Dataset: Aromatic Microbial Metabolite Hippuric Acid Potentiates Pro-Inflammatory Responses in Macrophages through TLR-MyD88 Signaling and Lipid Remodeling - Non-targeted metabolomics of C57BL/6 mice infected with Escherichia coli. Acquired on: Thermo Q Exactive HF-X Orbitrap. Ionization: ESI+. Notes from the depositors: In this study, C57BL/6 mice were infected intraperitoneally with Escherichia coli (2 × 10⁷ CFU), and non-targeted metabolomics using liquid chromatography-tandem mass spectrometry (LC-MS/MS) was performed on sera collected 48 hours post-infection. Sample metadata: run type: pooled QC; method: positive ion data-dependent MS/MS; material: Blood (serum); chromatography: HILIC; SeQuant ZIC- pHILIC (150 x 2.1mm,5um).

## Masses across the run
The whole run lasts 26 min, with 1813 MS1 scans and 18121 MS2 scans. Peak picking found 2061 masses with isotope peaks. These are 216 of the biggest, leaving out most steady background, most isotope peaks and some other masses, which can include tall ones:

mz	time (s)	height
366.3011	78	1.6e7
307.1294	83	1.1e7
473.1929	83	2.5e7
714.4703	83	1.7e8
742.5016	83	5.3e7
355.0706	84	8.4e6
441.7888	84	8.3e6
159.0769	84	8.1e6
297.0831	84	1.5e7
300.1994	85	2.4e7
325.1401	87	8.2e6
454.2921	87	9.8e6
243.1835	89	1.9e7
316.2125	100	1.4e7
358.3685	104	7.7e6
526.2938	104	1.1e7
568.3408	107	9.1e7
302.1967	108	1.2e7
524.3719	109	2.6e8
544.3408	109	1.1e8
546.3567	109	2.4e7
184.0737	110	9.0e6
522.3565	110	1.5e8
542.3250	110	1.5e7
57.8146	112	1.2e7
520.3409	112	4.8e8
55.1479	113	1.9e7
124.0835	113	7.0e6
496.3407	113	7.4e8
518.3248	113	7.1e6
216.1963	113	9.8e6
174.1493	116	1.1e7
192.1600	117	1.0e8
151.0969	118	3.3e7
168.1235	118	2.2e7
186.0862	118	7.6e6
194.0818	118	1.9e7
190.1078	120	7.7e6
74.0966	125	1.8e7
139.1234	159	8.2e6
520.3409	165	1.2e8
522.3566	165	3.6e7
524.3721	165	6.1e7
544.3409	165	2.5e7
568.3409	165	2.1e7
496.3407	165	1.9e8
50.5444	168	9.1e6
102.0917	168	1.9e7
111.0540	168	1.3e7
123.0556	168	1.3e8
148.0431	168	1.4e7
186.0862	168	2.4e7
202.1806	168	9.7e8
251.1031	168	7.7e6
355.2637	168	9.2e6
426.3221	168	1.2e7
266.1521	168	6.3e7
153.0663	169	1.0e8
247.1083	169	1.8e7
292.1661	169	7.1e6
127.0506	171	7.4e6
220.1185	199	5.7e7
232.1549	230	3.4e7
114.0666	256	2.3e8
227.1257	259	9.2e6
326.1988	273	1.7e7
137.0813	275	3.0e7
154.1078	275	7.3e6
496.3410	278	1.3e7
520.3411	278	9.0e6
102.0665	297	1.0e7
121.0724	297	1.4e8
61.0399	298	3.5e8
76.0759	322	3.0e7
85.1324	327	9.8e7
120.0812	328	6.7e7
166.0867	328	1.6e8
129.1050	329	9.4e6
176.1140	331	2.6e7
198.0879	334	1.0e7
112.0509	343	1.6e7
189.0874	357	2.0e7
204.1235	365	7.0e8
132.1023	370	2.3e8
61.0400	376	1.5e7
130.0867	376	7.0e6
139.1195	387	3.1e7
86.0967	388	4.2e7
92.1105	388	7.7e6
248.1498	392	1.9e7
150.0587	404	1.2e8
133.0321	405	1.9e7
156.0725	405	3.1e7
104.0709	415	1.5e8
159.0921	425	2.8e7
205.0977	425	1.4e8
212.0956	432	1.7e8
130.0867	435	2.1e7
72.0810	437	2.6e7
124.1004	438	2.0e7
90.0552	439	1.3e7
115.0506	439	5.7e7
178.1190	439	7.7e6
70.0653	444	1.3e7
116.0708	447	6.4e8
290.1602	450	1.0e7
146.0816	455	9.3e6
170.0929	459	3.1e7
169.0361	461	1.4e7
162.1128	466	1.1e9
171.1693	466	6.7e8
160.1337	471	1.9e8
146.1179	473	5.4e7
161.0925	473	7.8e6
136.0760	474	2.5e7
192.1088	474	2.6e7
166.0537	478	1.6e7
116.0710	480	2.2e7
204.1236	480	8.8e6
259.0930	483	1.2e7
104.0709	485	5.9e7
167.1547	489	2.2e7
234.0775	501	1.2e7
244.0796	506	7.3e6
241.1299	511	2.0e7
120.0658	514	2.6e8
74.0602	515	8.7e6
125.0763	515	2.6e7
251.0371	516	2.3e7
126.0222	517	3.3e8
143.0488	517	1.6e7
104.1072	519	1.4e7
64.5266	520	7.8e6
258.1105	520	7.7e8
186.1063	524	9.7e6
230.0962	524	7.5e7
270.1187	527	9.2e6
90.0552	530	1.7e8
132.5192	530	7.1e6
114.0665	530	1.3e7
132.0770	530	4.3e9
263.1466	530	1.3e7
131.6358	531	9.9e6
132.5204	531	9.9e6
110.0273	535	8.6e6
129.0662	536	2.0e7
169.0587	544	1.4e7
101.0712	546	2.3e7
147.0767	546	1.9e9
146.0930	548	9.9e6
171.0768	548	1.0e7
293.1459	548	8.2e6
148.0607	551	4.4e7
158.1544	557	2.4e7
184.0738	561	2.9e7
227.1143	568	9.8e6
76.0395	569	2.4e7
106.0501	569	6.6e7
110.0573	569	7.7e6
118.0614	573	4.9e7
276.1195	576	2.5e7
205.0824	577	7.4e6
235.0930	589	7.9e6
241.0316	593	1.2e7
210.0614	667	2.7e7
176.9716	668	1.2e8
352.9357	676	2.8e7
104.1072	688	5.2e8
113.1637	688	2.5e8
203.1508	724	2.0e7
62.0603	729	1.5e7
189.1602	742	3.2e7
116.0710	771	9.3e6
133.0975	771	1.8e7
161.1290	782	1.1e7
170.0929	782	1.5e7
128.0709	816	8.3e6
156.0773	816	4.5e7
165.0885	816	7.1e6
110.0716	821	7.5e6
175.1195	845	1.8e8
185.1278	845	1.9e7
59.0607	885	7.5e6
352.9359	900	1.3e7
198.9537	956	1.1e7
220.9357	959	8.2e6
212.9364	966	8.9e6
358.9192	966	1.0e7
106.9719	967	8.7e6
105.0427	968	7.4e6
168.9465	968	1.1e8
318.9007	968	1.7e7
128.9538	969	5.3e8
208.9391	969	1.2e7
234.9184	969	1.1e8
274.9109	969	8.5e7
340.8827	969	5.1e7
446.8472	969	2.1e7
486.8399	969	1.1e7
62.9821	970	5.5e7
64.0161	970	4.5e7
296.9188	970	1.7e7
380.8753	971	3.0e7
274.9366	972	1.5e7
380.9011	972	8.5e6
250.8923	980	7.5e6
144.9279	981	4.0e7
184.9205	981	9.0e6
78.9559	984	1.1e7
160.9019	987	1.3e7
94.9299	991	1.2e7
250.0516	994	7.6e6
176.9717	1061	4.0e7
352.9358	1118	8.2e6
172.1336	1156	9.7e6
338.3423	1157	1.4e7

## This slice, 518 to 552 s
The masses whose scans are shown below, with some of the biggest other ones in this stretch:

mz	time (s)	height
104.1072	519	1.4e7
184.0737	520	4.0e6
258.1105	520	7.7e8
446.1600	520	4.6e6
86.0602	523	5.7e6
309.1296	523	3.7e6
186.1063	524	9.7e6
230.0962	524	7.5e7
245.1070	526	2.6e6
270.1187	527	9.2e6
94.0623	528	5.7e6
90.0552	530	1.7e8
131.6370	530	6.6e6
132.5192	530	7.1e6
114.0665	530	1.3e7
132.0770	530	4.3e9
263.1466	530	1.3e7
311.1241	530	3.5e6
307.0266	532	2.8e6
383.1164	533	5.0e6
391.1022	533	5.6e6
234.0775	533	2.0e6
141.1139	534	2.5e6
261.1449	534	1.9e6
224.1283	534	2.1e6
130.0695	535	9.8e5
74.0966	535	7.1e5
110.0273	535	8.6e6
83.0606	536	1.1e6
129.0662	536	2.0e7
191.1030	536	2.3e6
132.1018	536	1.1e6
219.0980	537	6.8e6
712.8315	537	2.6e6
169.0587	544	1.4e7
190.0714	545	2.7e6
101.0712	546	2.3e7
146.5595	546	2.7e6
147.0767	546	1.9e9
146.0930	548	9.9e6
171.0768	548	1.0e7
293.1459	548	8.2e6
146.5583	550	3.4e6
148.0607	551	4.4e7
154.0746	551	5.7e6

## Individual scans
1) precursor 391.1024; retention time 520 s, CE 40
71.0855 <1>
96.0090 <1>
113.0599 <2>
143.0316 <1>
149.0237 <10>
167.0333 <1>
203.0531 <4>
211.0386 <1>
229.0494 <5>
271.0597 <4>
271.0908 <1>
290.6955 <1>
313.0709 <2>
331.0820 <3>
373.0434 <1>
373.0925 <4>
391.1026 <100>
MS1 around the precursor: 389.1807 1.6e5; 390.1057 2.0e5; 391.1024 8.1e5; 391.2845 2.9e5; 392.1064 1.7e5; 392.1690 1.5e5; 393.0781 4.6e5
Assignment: Mass differences fit H2O to 373.0925, C2H4O2 to 331.0820, C6H10O5 to 229.0494, C6H12O6 to 211.0386. Low-mass fragments fit 113.0599 C6H9O2+, 71.0855 C5H11+. No confident formula. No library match.

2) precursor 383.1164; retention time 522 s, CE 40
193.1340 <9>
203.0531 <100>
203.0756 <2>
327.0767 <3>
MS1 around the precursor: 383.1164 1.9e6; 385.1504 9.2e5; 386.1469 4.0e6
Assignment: Ion formula probably C12H24NaO12+. This scan alone may not settle the call. (p = 0.70).
Peaks: 203.0531 C6H12NaO6+

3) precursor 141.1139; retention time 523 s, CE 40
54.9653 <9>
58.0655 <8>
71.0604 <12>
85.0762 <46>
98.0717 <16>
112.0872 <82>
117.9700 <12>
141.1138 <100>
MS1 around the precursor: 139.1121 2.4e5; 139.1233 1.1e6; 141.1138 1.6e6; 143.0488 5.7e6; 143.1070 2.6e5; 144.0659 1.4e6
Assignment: [M+H]+ of Methenamine (C6H12N4); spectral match. C1N2CN3CN1CN(C2)C3. (Organoheterocyclic compounds > Triazinanes).
Peaks: 141.1138 precursor; 112.0872 C5H10N3+ (loss of CH3N); 98.0717 C4H8N3+ (loss of C2H5N); 85.0762 C4H9N2+ (loss of C2H4N2); 71.0604 C3H7N2+ (loss of C3H6N2); 58.0655 C3H8N+ (loss of C3H5N3)

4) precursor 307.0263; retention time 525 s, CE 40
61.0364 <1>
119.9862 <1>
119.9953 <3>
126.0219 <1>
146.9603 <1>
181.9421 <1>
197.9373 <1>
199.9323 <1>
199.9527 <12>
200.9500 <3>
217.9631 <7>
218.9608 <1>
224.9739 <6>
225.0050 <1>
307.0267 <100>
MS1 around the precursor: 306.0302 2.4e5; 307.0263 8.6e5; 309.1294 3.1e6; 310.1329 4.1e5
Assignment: Reads as inorganic or metal-containing ion. (p = 0.80)

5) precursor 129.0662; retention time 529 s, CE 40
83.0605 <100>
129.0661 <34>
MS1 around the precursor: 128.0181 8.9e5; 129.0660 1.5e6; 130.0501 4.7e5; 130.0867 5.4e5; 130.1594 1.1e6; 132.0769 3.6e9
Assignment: Ion formula C5H9N2O2+; adduct and structure open. (p = 0.99). Class: Carboxylic acids and derivatives.
Candidates for C5H8N2O2 [M+H]+, with the chance of each: 5-methyl-1,4-dihydroimidazole-5-carboxylic acid, CC1(C(=O)O)CN=CN1 0.08; 2-amino-3-cyano-2-methylpropanoic acid, CC(N)(CC#N)C(=O)O 0.05; other 0.87
Peaks: 129.0661 precursor; 83.0605 C4H7N2+ (loss of CH2O2)

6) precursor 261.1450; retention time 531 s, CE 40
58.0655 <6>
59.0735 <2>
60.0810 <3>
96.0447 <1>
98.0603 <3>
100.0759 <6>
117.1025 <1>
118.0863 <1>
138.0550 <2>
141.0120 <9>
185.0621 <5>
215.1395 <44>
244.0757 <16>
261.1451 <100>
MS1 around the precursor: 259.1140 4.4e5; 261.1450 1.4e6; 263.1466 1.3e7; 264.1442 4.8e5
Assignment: Mass differences fit CH2O2 to 215.1395, C8H13NO5 to 58.0655. Low-mass fragments fit 100.0759 C5H10NO+, 98.0603 C5H8NO+, 60.0810 C3H10N+, 58.0655 C3H8N+. No confident formula. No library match.

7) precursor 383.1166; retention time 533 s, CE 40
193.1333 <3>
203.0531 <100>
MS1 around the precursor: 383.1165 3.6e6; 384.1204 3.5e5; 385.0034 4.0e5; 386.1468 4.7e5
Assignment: Ion formula probably C12H24NaO12+. This scan alone may not settle the call. (p = 0.70).
Peaks: 203.0531 C6H12NaO6+

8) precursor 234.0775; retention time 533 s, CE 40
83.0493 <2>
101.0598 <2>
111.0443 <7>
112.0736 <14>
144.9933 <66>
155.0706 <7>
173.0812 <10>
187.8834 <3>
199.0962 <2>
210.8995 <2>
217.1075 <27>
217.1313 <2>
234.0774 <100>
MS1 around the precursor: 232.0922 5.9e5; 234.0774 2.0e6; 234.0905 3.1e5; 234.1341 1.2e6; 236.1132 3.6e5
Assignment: C7H17NNaO4S+; most likely C7H17NO4S as [M+Na]+. No structure assigned. (p = 0.75). Class: Organic sulfonic acids and derivatives.
Candidates for C7H17NO4S [M+Na]+, with the chance of each: C[N+](C)(CCO)CCCS(=O)(=O)[O-] 0.35; other 0.65
Peaks: 234.0774 precursor; 144.9933 C3H6NaO3S+ (loss of C4H11NO); 112.0736 C4H11NNaO+; 111.0443 C6H7O2+

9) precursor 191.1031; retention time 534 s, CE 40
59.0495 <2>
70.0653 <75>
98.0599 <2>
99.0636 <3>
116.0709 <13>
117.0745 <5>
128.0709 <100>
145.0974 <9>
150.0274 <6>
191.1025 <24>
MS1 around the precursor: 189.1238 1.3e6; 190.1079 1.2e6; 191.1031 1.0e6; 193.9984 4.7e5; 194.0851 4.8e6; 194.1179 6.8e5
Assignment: C7H15N2O4+; most likely C7H14N2O4 as [M+H]+. No structure assigned. (p = 0.96). Class: Carboxylic acids and derivatives.
Candidates for C7H14N2O4 [M+H]+, with the chance of each: NC(CCCNC(=O)CO)C(=O)O (in silico) 0.17; 2-amino-5-(carboxymethylamino)pentanoic acid, NC(CCCNCC(=O)O)C(=O)O 0.06; other 0.77
Peaks: 191.1025 precursor; 145.0974 C6H13N2O2+ (loss of CH2O2); 128.0709 C6H10NO2+ (loss of CH5NO2); 116.0709 C5H10NO2+ (loss of C2H5NO2); 70.0653 C4H8N+

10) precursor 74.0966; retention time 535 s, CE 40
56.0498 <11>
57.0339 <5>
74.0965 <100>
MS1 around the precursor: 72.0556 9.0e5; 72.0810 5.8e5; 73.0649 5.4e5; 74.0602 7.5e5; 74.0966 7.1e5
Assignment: Ion formula C4H12N+; adduct and structure open. The spectrum may be mixed.

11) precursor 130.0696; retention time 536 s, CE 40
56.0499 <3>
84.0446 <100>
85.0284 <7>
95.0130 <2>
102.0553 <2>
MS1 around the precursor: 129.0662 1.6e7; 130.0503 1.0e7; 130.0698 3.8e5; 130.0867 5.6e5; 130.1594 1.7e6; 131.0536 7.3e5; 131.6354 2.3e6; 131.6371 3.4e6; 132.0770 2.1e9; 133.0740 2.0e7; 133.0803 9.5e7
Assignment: Ion formula C5H9N2O2+; adduct and structure open. (p = 0.95) Class: Carboxylic acids and derivatives. What was isolated is the M+1 isotope of that ion. The spectrum may be mixed.

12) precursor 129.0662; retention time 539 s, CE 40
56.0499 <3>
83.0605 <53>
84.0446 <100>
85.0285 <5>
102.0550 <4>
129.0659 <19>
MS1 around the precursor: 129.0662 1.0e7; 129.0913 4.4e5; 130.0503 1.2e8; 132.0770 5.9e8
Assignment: Ion formula C5H9N2O2+; adduct and structure open. (p = 1.00). Class: Carboxylic acids and derivatives.
Peaks: 129.0659 precursor; 85.0285 C4H5O2+ (loss of CH4N2); 84.0446 C4H6NO+ (loss of CH3NO); 83.0605 C4H7N2+ (loss of CH2O2)

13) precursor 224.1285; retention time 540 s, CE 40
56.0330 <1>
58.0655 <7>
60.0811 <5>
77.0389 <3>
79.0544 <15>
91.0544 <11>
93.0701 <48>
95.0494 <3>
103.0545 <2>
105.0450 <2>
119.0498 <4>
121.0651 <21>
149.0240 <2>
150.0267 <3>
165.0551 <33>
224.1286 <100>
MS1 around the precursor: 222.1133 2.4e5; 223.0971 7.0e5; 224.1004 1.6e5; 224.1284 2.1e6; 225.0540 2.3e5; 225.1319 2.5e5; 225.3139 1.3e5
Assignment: Ion formula C12H18NO3+; adduct and structure open. (p = 1.00).
Candidates for C12H18NO3 [M]+, with the chance of each: tyrosine betaine, C[N+](C)(C)C(Cc1ccc(O)cc1)C(=O)O 0.10; C[N+](C)(C)CC(OC(=O)O)c1ccccc1 (in silico) 0.05; other 0.85
Peaks: 224.1286 precursor; 165.0551 C9H9O3+ (loss of C3H9N); 121.0651 C8H9O+; 119.0498 C8H7O+; 103.0545 C8H7+; 95.0494 C6H7O+; 93.0701 C7H9+; 91.0544 C7H7+; 79.0544 C6H7+; 77.0389 C6H5+; 60.0811 C3H10N+; 58.0655 C3H8N+

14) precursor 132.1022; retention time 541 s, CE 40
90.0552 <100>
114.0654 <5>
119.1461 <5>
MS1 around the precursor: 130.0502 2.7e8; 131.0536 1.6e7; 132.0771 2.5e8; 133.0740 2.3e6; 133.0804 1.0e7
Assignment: C6H14NO2+; most likely C6H13NO2 as [M+H]+. No structure assigned. (p = 0.89) Class: Carboxylic acids and derivatives. The spectrum may be mixed.
Candidates for C6H13NO2 [M+H]+, with the chance of each: propan-2-yl (2S)-2-aminopropanoate, CC(C)OC(=O)C(C)N 0.06; propan-2-yl N,N-dimethylcarbamate, CC(C)OC(=O)N(C)C 0.04; other 0.90
Peaks: 90.0552 C3H8NO2+ (loss of C3H6)

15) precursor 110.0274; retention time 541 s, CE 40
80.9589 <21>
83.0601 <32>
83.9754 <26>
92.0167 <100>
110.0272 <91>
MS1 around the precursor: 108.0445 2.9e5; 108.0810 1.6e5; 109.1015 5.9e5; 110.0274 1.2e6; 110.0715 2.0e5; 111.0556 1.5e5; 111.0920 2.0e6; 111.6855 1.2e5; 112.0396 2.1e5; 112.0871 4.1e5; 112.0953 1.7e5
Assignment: Likely Hypotaurine, NCCS(=O)O or a close isomer (C2H7NO2S, [M+H]+). (p = 0.80).
Candidates for C2H7NO2S [M+H]+, with the chance of each: Hypotaurine, NCCS(=O)O 0.48; 2-amino-1-sulfanylethane-1,1-diol, NCC(O)(O)S 0.05; other 0.47
Peaks: 110.0272 precursor; 92.0167 C2H6NOS+ (loss of H2O)

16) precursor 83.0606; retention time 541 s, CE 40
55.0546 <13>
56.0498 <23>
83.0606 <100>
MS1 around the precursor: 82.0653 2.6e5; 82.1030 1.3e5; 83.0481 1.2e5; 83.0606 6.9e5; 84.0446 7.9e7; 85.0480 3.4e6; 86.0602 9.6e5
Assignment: Ion formula C4H7N2+; adduct and structure open. Possibly formed in the source. (p = 1.00).
Peaks: 83.0606 precursor; 56.0498 C3H6N+ (loss of HCN)

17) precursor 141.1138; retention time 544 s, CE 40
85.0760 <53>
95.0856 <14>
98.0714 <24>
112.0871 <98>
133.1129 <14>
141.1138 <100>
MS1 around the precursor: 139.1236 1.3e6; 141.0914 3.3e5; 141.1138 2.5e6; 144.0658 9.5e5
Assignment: Likely Methenamine, C1N2CN3CN1CN(C2)C3 or a close isomer (C6H12N4, [M+H]+). (p = 0.80). Class: Diazinanes.
Candidates for C6H12N4 [M+H]+, with the chance of each: Methenamine, C1N2CN3CN1CN(C2)C3 0.37; 1,3,5,7-tetrazatricyclo[5.1.1.13,5]decane, C1N2CN1CN1CN(C1)C2 0.09; 1,2,3,4,5,6,7,8-octahydropyrazino[2,3-b]pyrazine, C1CNC2=C(N1)NCCN2 0.03; other 0.51
Peaks: 141.1138 precursor; 112.0871 C5H10N3+ (loss of CH3N); 98.0714 C4H8N3+ (loss of C2H5N); 85.0760 C4H9N2+ (loss of C2H4N2)

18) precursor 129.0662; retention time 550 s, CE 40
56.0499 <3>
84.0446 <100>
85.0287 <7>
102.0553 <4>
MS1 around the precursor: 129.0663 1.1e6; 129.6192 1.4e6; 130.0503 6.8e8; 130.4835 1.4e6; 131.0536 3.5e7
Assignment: Best structure, with high confidence: Glutamine, NC(=O)CCC(N)C(=O)O (C5H10N2O3, [M+H-H2O]+). (p = 0.92). Class: Carboxylic acids and derivatives.
Candidates for C5H10N2O3 [M+H-H2O]+, with the chance of each: Glutamine, NC(=O)CCC(N)C(=O)O 0.92; other 0.08
Peaks: 85.0287 C4H5O2+ (loss of CH4N2); 84.0446 C4H6NO+ (loss of CH3NO)

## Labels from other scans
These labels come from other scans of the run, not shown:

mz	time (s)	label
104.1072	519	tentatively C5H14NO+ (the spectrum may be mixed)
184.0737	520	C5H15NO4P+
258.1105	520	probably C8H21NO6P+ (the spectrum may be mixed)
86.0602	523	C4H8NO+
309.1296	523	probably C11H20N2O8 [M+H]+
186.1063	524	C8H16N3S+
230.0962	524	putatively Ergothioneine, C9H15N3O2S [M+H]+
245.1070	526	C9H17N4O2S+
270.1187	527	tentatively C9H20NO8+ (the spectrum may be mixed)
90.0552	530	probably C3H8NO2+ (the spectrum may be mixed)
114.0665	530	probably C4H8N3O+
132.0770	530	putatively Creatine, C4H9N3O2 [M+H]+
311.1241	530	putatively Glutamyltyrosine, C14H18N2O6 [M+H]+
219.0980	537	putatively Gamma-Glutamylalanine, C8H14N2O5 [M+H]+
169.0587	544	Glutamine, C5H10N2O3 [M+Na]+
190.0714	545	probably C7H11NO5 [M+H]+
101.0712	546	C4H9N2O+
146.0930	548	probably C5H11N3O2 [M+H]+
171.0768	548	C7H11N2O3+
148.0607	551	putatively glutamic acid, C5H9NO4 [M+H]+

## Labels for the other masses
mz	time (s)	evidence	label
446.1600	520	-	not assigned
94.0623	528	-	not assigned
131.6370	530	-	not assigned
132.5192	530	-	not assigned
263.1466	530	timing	probably [2M+H]+ of the molecule that gives 132.0770 (putatively Creatine)
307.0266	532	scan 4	probably an inorganic or metal-containing ion
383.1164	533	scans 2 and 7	tentatively C12H24NaO12+
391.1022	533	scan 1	not assigned
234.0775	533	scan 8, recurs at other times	probably C7H17NO4S [M+Na]+ (perhaps background, or a peak's tail)
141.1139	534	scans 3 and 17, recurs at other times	putatively Methenamine, C6H12N4 [M+H]+, usually a lab contaminant (perhaps background, or a peak's tail)
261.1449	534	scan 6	not assigned
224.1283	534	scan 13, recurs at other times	C12H18NO3+ (perhaps background, or a peak's tail)
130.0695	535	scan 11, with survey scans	probably an isotope peak of 129.0662
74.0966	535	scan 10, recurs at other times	probably C4H12N+ (the spectrum may be mixed) (perhaps background, or a peak's tail)
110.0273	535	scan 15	likely Hypotaurine or an isomer, C2H7NO2S [M+H]+
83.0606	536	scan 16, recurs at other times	C4H7N2+ (perhaps background, or a peak's tail)
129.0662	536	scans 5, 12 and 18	Glutamine, C5H10N2O3 [M+H-H2O]+
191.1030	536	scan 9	probably C7H14N2O4 [M+H]+
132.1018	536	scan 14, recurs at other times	probably C6H13NO2 [M+H]+ (the spectrum may be mixed) (perhaps background, or a peak's tail)
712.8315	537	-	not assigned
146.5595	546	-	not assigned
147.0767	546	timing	probably [M+H]+ of the molecule that gives 169.0587 (Glutamine)
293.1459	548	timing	probably [2M+H]+ of the molecule that gives 169.0587 (Glutamine)
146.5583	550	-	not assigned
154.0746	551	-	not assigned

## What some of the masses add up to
- At 530 s, 2 masses probably come from one molecule, putatively Creatine (C4H9N3O2): 132.0770 [M+H]+ and 263.1466 [2M+H]+.
- At 544 s, 3 masses probably come from one molecule, Glutamine (C5H10N2O3): 169.0587 [M+Na]+, 147.0767 [M+H]+ and 293.1459 [2M+H]+.